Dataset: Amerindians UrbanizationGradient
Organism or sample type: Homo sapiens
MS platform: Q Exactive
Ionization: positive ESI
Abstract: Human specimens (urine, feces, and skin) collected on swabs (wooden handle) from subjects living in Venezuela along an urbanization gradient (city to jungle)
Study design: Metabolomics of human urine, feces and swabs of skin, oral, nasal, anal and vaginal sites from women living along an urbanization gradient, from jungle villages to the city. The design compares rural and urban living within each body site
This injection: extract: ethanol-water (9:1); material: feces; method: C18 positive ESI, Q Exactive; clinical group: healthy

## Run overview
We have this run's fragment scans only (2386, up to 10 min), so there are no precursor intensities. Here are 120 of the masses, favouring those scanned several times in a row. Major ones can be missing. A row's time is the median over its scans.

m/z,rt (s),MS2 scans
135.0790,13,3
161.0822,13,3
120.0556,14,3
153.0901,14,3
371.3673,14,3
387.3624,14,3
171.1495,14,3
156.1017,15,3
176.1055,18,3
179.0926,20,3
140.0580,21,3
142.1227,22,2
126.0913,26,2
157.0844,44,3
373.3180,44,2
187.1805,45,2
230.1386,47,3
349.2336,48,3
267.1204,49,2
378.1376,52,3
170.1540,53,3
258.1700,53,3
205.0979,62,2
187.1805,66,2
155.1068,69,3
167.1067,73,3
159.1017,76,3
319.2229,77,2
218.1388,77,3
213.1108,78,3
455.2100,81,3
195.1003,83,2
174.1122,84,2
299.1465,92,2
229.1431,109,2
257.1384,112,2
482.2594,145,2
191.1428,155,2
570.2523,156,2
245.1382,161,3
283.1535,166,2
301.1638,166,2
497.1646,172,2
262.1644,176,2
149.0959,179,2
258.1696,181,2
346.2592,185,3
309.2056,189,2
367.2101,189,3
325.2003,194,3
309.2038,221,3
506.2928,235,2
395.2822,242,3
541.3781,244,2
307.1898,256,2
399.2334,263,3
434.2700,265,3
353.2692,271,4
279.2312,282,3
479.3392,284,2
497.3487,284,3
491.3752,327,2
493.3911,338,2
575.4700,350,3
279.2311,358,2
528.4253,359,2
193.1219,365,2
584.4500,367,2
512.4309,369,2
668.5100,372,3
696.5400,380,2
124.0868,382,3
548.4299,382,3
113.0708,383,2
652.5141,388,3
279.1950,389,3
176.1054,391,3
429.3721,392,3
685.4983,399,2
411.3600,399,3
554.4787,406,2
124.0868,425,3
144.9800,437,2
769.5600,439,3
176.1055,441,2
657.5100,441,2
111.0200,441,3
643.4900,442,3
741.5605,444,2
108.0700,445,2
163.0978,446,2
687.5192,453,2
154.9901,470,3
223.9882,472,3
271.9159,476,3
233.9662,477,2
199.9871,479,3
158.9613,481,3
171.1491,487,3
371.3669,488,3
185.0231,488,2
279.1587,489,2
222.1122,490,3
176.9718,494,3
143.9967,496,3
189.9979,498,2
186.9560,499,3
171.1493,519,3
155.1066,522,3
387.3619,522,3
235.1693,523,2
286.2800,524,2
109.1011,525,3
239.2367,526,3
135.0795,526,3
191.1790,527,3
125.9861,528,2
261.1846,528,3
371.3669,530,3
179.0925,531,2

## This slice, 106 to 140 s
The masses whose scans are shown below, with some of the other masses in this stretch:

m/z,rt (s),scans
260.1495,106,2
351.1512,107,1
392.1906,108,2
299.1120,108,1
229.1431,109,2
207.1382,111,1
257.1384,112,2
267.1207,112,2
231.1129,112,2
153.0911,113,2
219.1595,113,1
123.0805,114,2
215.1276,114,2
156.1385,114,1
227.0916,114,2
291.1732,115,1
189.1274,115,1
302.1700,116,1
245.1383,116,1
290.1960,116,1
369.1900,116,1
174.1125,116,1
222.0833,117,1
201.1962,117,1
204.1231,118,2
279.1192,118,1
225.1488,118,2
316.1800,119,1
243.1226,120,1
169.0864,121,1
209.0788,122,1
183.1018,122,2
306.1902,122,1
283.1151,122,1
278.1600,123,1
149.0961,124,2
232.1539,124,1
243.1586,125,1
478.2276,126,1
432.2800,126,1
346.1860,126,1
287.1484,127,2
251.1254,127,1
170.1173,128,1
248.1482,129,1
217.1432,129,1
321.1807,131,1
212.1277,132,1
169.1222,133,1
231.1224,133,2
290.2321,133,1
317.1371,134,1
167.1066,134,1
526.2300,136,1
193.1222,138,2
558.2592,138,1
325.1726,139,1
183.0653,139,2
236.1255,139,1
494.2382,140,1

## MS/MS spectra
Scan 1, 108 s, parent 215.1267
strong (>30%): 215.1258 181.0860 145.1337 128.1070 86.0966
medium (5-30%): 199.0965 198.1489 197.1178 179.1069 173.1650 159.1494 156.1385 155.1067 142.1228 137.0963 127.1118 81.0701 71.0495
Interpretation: Precursor loses 2 H2O to 179.1069, C2H4O2 to 155.1067. Small ions: 86.0966 C5H12N+, 81.0701 C6H9+, 71.0495 C4H7O+. No confident formula. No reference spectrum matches.

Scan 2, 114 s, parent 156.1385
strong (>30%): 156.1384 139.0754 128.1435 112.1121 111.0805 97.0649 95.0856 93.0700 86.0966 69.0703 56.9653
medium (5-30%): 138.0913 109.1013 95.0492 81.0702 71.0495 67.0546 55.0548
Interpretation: Likely formula C9H17NO ([M+H]+, ion C9H18NO+).
Fragment ions: m/z 55.0548 C4H7+; m/z 67.0546 C5H7+ (loss of C4H11NO); m/z 69.0703 C5H9+ (loss of C4H9NO); m/z 71.0495 C4H7O+ (loss of C5H11N); m/z 81.0702 C6H9+ (loss of C3H9NO); m/z 86.0966 C5H12N+ (loss of C4H6O); m/z 93.0700 C7H9+; m/z 95.0856 C7H11+ (loss of C2H7NO); m/z 97.0649 C6H9O+ (loss of C3H9N); m/z 109.1013 C8H13+ (loss of CH5NO); m/z 111.0805 C7H11O+ (loss of C2H7N); m/z 112.1121 C7H14N+ (loss of C2H4O); m/z 128.1435 C8H18N+ (loss of CO); m/z 156.1384 C9H18NO+ (precursor)

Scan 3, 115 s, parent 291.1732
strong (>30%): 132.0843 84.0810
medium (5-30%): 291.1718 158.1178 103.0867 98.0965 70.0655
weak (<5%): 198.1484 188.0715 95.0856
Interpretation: Tentative composition C13H27N2O3S+.
Fragment ions: m/z 70.0655 C4H8N+; m/z 84.0810 C5H10N+; m/z 95.0856 C7H11+; m/z 98.0965 C6H12N+; m/z 103.0867 C4H11N2O+; m/z 132.0843 C6H14NS+; m/z 158.1178 C8H16NO2+; m/z 198.1484 C11H20NO2+ (loss of C2H7NOS); m/z 291.1718 C13H27N2O3S+ (precursor)

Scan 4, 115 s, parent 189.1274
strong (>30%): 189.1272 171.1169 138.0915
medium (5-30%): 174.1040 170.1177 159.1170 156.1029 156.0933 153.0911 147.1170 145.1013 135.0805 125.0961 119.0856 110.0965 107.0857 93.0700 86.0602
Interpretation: Tentative composition C13H17O+.
Fragment ions: m/z 93.0700 C7H9+ (loss of C6H8O); m/z 107.0857 C8H11+ (loss of C5H6O); m/z 119.0856 C9H11+ (loss of C4H6O); m/z 135.0805 C9H11O+ (loss of C4H6); m/z 156.0933 C12H12+•; m/z 159.1170 C12H15+ (loss of CH2O); m/z 171.1169 C13H15+ (loss of H2O); m/z 174.1040 C12H14O+•; m/z 189.1272 C13H17O+ (precursor)

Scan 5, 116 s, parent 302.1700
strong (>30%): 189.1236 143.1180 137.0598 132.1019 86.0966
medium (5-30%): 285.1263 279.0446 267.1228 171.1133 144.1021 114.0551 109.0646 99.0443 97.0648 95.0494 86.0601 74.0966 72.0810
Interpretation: Likely formula C13H23N3O5 ([M+H]+, ion C13H24N3O5+).
Fragment ions: m/z 72.0810 C4H10N+; m/z 74.0966 C4H12N+; m/z 86.0601 C4H8NO+; m/z 86.0966 C5H12N+; m/z 95.0494 C6H7O+; m/z 97.0648 C6H9O+; m/z 99.0443 C5H7O2+; m/z 109.0646 C7H9O+; m/z 114.0551 C5H8NO2+; m/z 132.1019 C6H14NO2+; m/z 137.0598 C8H9O2+; m/z 143.1180 C7H15N2O+; m/z 144.1021 C7H14NO2+; m/z 171.1133 C8H15N2O2+; m/z 189.1236 C8H17N2O3+

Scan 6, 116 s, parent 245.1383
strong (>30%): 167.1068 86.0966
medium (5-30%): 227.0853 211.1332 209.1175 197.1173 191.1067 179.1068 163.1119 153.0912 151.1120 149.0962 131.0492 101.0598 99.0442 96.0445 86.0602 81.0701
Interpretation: Precursor loses 2 H2O to 209.1175, 3 H2O to 191.1067. Small ions: 86.0966 C5H12N+, 86.0602 C4H8NO+, 81.0701 C6H9+. No confident formula. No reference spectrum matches.

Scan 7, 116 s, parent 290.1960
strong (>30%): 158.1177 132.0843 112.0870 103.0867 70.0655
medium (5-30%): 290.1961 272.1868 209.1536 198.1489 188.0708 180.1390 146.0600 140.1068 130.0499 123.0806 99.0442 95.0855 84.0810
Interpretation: Likely formula C14H27NO5 ([M+H]+, ion C14H28NO5+). This scan alone may not settle the call.
Fragment ions: m/z 70.0655 C4H8N+; m/z 84.0810 C5H10N+; m/z 95.0855 C7H11+; m/z 99.0442 C5H7O2+; m/z 130.0499 C5H8NO3+; m/z 140.1068 C8H14NO+; m/z 146.0600 C9H8NO+; m/z 158.1177 C8H16NO2+; m/z 180.1390 C11H18NO+; m/z 198.1489 C11H20NO2+ (loss of C3H8O3); m/z 209.1536 C13H21O2+; m/z 272.1868 C14H26NO4+ (loss of H2O); m/z 290.1961 C14H28NO5+ (precursor)

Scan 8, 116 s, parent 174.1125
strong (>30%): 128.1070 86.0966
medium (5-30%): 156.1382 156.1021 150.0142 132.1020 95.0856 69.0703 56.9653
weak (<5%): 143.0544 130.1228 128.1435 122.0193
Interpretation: [M+H]+ of C8H15NO3; a weak lead is N-acetyl-l-leucine, CC(=O)NC(CC(C)C)C(=O)O or something close to it. Class: Carboxylic acids and derivatives.
Fragment ions: m/z 69.0703 C5H9+; m/z 86.0966 C5H12N+ (loss of C3H4O3); m/z 95.0856 C7H11+ (loss of CH5NO3); m/z 128.1070 C7H14NO+ (loss of CH2O2); m/z 130.1228 C7H16NO+ (loss of CO2); m/z 132.1020 C6H14NO2+ (loss of C2H2O); m/z 156.1021 C8H14NO2+ (loss of H2O)

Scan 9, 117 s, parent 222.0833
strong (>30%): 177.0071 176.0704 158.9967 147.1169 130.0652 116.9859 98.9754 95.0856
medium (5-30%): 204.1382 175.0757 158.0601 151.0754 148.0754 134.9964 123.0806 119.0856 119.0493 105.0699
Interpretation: No confident formula. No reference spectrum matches.

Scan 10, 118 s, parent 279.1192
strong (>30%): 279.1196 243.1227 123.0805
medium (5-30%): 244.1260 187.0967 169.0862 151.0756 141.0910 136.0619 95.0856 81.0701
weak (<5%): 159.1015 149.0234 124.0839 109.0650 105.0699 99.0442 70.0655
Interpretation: Small ions: 105.0699 C8H9+, 95.0856 C7H11+, 81.0701 C6H9+, 70.0655 C4H8N+. No confident formula. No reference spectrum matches.

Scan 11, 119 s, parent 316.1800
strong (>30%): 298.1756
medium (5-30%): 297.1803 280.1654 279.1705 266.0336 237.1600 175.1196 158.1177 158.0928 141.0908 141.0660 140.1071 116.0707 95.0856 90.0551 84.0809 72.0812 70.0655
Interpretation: Small ions: 116.0707 C5H10NO2+, 95.0856 C7H11+, 90.0551 C3H8NO2+, 84.0809 C5H10N+, 72.0812 C4H10N+, 70.0655 C4H8N+. No confident formula. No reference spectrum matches.

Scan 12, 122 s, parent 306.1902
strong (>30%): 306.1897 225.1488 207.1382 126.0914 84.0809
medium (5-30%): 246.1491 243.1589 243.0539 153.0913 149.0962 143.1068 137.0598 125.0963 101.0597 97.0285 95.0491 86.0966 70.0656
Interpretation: Tentative composition C14H28NO6+. This ion alone may not settle the call.
Fragment ions: m/z 70.0656 C4H8N+; m/z 84.0809 C5H10N+; m/z 86.0966 C5H12N+; m/z 95.0491 C6H7O+; m/z 97.0285 C5H5O2+; m/z 101.0597 C5H9O2+; m/z 126.0914 C7H12NO+; m/z 137.0598 C8H9O2+; m/z 143.1068 C8H15O2+; m/z 149.0962 C10H13O+; m/z 153.0913 C9H13O2+; m/z 207.1382 C13H19O2+; m/z 225.1488 C13H21O3+; m/z 243.1589 C13H23O4+ (loss of CH5NO2); m/z 306.1897 C14H28NO6+ (precursor)

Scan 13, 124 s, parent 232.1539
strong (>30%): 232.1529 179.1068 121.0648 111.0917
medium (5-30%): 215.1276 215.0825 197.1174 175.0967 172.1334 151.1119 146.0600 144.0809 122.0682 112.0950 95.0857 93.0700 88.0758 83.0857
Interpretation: Tentative composition C11H22NO4+.
Fragment ions: m/z 83.0857 C6H11+; m/z 88.0758 C4H10NO+; m/z 93.0700 C7H9+; m/z 95.0857 C7H11+; m/z 121.0648 C8H9O+; m/z 144.0809 C10H10N+; m/z 151.1119 C10H15O+; m/z 172.1334 C9H18NO2+ (loss of C2H4O2); m/z 175.0967 C8H15O4+ (loss of C3H7N); m/z 179.1068 C11H15O2+ (loss of 2 H2O + NH3); m/z 197.1174 C11H17O3+ (loss of H2O + NH3); m/z 215.1276 C11H19O4+ (loss of NH3); m/z 232.1529 C11H22NO4+ (precursor)

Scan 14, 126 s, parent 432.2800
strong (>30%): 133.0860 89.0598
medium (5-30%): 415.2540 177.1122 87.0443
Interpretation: [M+NH4]+ of C18H38O10, probably Nonaethylene glycol, OCCOCCOCCOCCOCCOCCOCCOCCOCCO. Class: Organooxygen compounds.
Fragment ions: m/z 87.0443 C4H7O2+; m/z 89.0598 C4H9O2+ (*CCOCCO); m/z 177.1122 C8H17O4+ (*CCOCCOCCOCCO); m/z 415.2540 C18H39O10+ (loss of NH3)
Possible structures for C18H38O10 [M+NH4]+ (probability): 88% Nonaethylene glycol, OCCOCCOCCOCCOCCOCCOCCOCCOCCO; 12% not listed

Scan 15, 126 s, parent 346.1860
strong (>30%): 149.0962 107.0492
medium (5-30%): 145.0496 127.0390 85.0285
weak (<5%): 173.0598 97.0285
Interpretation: Likely Rhododendrin, CC(CCc1ccc(O)cc1)OC1OC(CO)C(O)C(O)C1O or a close isomer (C16H24O7, [M+NH4]+). Class: Fatty Acyls.
Fragment ions: m/z 85.0285 C4H5O2+; m/z 97.0285 C5H5O2+; m/z 107.0492 C7H7O+; m/z 127.0390 C6H7O3+; m/z 145.0496 C6H9O4+; m/z 149.0962 C10H13O+; m/z 173.0598 C11H9O2+

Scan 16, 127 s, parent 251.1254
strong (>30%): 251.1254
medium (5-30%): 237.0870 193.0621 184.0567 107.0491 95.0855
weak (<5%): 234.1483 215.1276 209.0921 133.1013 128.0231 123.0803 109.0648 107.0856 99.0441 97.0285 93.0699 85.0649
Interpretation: Tentative composition C12H20NaO4+.
Fragment ions: m/z 85.0649 C5H9O+; m/z 93.0699 C7H9+; m/z 95.0855 C7H11+; m/z 97.0285 C5H5O2+; m/z 99.0441 C5H7O2+; m/z 107.0491 C7H7O+; m/z 107.0856 C8H11+; m/z 109.0648 C7H9O+; m/z 215.1276 C11H19O4+ (loss of CHNa); m/z 251.1254 C12H20NaO4+ (precursor)
Possible structures for C12H20O4 [M+Na]+ (probability): 5% 3-methoxycarbonyl-2-methylidenenonanoic acid, C=C(C(=O)O)C(CCCCCC)C(=O)OC; 4% 3-methoxycarbonyl-2-methylnon-4-enoic acid, CCCCC=CC(C(=O)OC)C(C)C(=O)O; 3% 2-(1-methoxy-1-oxopropan-2-yl)oct-2-enoic acid, CCCCCC=C(C(=O)O)C(C)C(=O)OC; 88% not listed

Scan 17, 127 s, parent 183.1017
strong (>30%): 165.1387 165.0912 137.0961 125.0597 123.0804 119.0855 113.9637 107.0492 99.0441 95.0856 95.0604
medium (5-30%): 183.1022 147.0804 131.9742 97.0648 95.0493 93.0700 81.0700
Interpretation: Likely formula C10H14O3 ([M+H]+, ion C10H15O3+).
Fragment ions: m/z 81.0700 C6H9+; m/z 93.0700 C7H9+ (loss of C3H6O3); m/z 95.0493 C6H7O+ (loss of C4H8O2); m/z 95.0856 C7H11+ (loss of C3H4O3); m/z 97.0648 C6H9O+ (loss of C4H6O2); m/z 99.0441 C5H7O2+ (loss of C5H8O); m/z 107.0492 C7H7O+ (loss of C3H8O2); m/z 119.0855 C9H11+ (loss of CH2O2 + H2O); m/z 125.0597 C7H9O2+ (loss of C3H6O); m/z 137.0961 C9H13O+ (loss of CH2O2); m/z 147.0804 C10H11O+ (loss of 2 H2O); m/z 165.0912 C10H13O2+ (loss of H2O); m/z 183.1022 C10H15O3+ (precursor)
Possible structures for C10H14O3 [M+H]+ (probability): 15% Ramulosin, CC1CC2CCCC(O)=C2C(=O)O1; 5% 1,3-dimethyl-2,5-dioxatricyclo[4.3.1.03,7]decan-4-one, CC12CCC3C(C1)OC(=O)C3(C)O2; 4% 5-oxo-1,2-campholide, CC12CC(=O)C(CC(=O)O1)C2(C)C; 76% not listed

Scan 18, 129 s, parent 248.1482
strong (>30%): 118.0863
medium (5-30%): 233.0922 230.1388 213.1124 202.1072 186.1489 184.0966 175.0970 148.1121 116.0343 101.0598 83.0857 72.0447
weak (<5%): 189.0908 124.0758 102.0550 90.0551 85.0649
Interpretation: [M+H]+ of C11H21NO5, probably CCOC(=O)CCNC(=O)C(O)C(C)(C)CO. Class: Carboxylic acids and derivatives.
Fragment ions: m/z 72.0447 C3H6NO+; m/z 83.0857 C6H11+; m/z 85.0649 C5H9O+; m/z 90.0551 C3H8NO2+; m/z 101.0598 C5H9O2+; m/z 102.0550 C4H8NO2+; m/z 116.0343 C4H6NO3+; m/z 118.0863 C5H12NO2+ (*NCCC(=O)OCC); m/z 124.0758 C7H10NO+; m/z 148.1121 C10H14N+; m/z 175.0970 C8H15O4+ (loss of C3H7NO); m/z 184.0966 C9H14NO3+; m/z 186.1489 C10H20NO2+ (loss of CH2O3); m/z 202.1072 C9H16NO4+ (loss of C2H6O); m/z 213.1124 C11H17O4+ (loss of H2O + NH3); m/z 230.1388 C11H20NO4+ (loss of H2O)
Possible structures for C11H21NO5 [M+H]+ (probability): 71% CCOC(=O)CCNC(=O)C(O)C(C)(C)CO; 29% not listed

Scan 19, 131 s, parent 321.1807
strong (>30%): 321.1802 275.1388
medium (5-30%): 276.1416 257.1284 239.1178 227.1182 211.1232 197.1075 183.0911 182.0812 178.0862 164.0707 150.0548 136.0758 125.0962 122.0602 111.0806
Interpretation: Tentative composition C17H25N2O4+.
Fragment ions: m/z 111.0806 C7H11O+; m/z 122.0602 C7H8NO+; m/z 136.0758 C8H10NO+; m/z 150.0548 C8H8NO2+; m/z 164.0707 C9H10NO2+; m/z 178.0862 C10H12NO2+; m/z 182.0812 C9H12NO3+; m/z 211.1232 C14H15N2+; m/z 227.1182 C14H15N2O+; m/z 239.1178 C15H15N2O+; m/z 257.1284 C15H17N2O2+; m/z 275.1388 C15H19N2O3+ (loss of C2H6O); m/z 321.1802 C17H25N2O4+ (precursor)
Possible structures for C17H24N2O4 [M+H]+ (probability): 15% CCOC(=O)C(C#N)=CC1=C(N2CCOCC2)C(C)(C)OCC1; 6% CCOC(=O)C(C#N)=CC1=C(N2CCOCC2)CC(C)(C)OC1; 79% not listed

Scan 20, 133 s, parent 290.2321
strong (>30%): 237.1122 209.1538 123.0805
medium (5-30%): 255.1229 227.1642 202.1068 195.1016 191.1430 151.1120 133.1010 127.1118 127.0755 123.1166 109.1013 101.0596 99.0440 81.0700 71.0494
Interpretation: Tentative composition C15H32NO4+.
Fragment ions: m/z 71.0494 C4H7O+; m/z 81.0700 C6H9+; m/z 99.0440 C5H7O2+; m/z 101.0596 C5H9O2+; m/z 109.1013 C8H13+; m/z 123.1166 C9H15+; m/z 127.0755 C7H11O2+; m/z 127.1118 C8H15O+; m/z 151.1120 C10H15O+; m/z 191.1430 C13H19O+; m/z 209.1538 C13H21O2+; m/z 227.1642 C13H23O3+

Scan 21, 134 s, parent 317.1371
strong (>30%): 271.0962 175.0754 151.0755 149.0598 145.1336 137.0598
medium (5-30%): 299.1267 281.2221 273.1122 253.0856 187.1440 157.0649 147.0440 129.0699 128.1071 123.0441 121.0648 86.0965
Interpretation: Precursor loses H2O to 299.1267, C2H6O to 271.0962. Small ions: 129.0699 C10H9+, 86.0965 C5H12N+. Formula candidates: C12H22N4O4P+, score 0.33. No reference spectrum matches.

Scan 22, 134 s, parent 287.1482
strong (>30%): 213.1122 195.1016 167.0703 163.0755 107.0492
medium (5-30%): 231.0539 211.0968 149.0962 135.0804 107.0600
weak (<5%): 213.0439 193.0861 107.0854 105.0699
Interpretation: Likely formula C14H22O6 ([M+H]+, ion C14H23O6+).
Fragment ions: m/z 105.0699 C8H9+; m/z 107.0492 C7H7O+; m/z 107.0854 C8H11+; m/z 135.0804 C9H11O+; m/z 149.0962 C10H13O+; m/z 167.0703 C9H11O3+; m/z 193.0861 C11H13O3+; m/z 195.1016 C11H15O3+ (loss of C3H8O3); m/z 211.0968 C11H15O4+ (loss of C3H8O2); m/z 213.1122 C11H17O4+ (loss of C3H6O2)
Possible structures for C14H22O6 [M+H]+ (probability): 13% COc1cc(CCCO)cc(OC)c1OC(CO)CO; 87% not listed

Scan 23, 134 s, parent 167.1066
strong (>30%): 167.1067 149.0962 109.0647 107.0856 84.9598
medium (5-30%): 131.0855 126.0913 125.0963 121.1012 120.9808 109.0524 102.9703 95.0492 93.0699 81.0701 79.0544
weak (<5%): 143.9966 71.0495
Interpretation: The ion is C10H15O2+.
Fragment ions: m/z 71.0495 C4H7O+ (loss of C6H8O); m/z 79.0544 C6H7+ (loss of C4H8O2); m/z 81.0701 C6H9+ (loss of C4H6O2); m/z 93.0699 C7H9+ (loss of C3H6O2); m/z 95.0492 C6H7O+ (loss of C4H8O); m/z 107.0856 C8H11+ (loss of C2H4O2); m/z 109.0647 C7H9O+ (loss of C3H6O); m/z 131.0855 C10H11+ (loss of 2 H2O); m/z 149.0962 C10H13O+ (loss of H2O); m/z 167.1067 C10H15O2+ (precursor)

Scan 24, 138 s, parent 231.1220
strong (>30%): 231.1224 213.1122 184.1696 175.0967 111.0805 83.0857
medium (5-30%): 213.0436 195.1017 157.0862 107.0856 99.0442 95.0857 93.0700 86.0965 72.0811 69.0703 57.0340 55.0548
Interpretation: Comes out with scan 18, and the two masses fit one molecule, C11H21NO5, as [M+H]+ there and [M+H-NH3]+ here. Going by this scan only: Precursor loses H2O to 213.1122, 2 H2O to 195.1017, C6H10O5 to 69.0703. Small ions: 107.0856 C8H11+, 95.0857 C7H11+, 93.0700 C7H9+, 86.0965 C5H12N+, 83.0857 C6H11+, 72.0811 C4H10N+, 69.0703 C5H9+, 57.0340 C3H5O+, 55.0548 C4H7+. No confident formula. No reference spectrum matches.

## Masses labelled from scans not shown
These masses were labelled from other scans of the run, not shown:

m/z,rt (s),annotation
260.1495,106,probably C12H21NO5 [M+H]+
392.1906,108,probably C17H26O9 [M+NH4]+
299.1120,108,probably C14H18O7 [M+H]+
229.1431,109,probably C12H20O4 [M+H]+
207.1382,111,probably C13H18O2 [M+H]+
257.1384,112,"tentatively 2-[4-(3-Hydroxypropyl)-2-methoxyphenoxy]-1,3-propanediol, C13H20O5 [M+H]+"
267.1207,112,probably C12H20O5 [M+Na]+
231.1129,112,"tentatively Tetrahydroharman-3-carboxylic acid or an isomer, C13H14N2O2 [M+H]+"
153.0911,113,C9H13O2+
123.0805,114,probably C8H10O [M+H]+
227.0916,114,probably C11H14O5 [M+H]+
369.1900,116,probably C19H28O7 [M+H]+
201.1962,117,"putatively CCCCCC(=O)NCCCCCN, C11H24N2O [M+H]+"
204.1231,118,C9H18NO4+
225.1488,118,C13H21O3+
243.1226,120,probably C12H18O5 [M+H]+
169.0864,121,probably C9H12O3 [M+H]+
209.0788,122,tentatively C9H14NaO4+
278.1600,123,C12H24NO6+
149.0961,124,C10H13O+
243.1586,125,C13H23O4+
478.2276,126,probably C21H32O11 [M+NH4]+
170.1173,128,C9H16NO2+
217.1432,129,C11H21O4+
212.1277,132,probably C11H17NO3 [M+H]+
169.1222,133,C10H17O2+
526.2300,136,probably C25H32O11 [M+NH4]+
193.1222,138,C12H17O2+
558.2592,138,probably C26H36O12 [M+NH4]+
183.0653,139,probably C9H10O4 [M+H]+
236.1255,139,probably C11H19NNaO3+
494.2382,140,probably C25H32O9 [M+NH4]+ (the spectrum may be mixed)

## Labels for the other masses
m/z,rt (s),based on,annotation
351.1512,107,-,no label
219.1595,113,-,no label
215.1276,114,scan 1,no label
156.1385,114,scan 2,probably C9H17NO [M+H]+
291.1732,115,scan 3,tentatively C13H27N2O3S+
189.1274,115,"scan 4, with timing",probably [M+H-H2O]+ of the molecule that gives 207.1382 (C13H18O2)
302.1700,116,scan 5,probably C13H23N3O5 [M+H]+
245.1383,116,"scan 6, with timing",probably [M+H]+ of the molecule that gives 267.1207 (C12H20O5)
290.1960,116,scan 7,probably C14H27NO5 [M+H]+
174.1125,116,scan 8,"tentatively N-acetyl-l-leucine or an isomer, C8H15NO3 [M+H]+"
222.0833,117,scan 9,no label
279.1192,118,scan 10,no label
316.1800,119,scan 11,no label
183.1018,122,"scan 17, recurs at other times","probably C10H14O3 [M+H]+ (perhaps background, or a peak's tail)"
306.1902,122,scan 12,tentatively C14H28NO6+
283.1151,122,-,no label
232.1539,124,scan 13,tentatively C11H22NO4+
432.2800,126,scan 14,"likely Nonaethylene glycol, C18H38O10 [M+NH4]+, usually a lab contaminant"
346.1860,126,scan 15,"likely Rhododendrin or an isomer, C16H24O7 [M+NH4]+"
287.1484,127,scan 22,probably C14H22O6 [M+H]+
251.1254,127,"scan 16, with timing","tentatively C12H20NaO4+, though it may just be [M+H-2H2O]+ of the molecule that gives 287.1484 (C14H22O6)"
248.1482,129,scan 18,"likely CCOC(=O)CCNC(=O)C(O)C(C)(C)CO, C11H21NO5 [M+H]+"
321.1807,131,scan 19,tentatively C17H25N2O4+
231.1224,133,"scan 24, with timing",probably [M+H-NH3]+ of the molecule that gives 248.1482 (likely CCOC(=O)CCNC(=O)C(O)C(C)(C)CO)
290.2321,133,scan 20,tentatively C15H32NO4+
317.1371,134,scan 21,no label
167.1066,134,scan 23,C10H15O2+
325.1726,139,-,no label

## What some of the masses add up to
- At 111 s, 2 masses probably come from one molecule, C13H18O2: 207.1382 [M+H]+ and 189.1274 [M+H-H2O]+.
- At 112 s, 2 masses probably come from one molecule, C12H20O5: 267.1207 [M+Na]+ and 245.1383 [M+H]+.
- At 129 s, 2 masses probably come from one molecule, likely CCOC(=O)CCNC(=O)C(O)C(C)(C)CO (C11H21NO5): 248.1482 [M+H]+ and 231.1224 [M+H-NH3]+.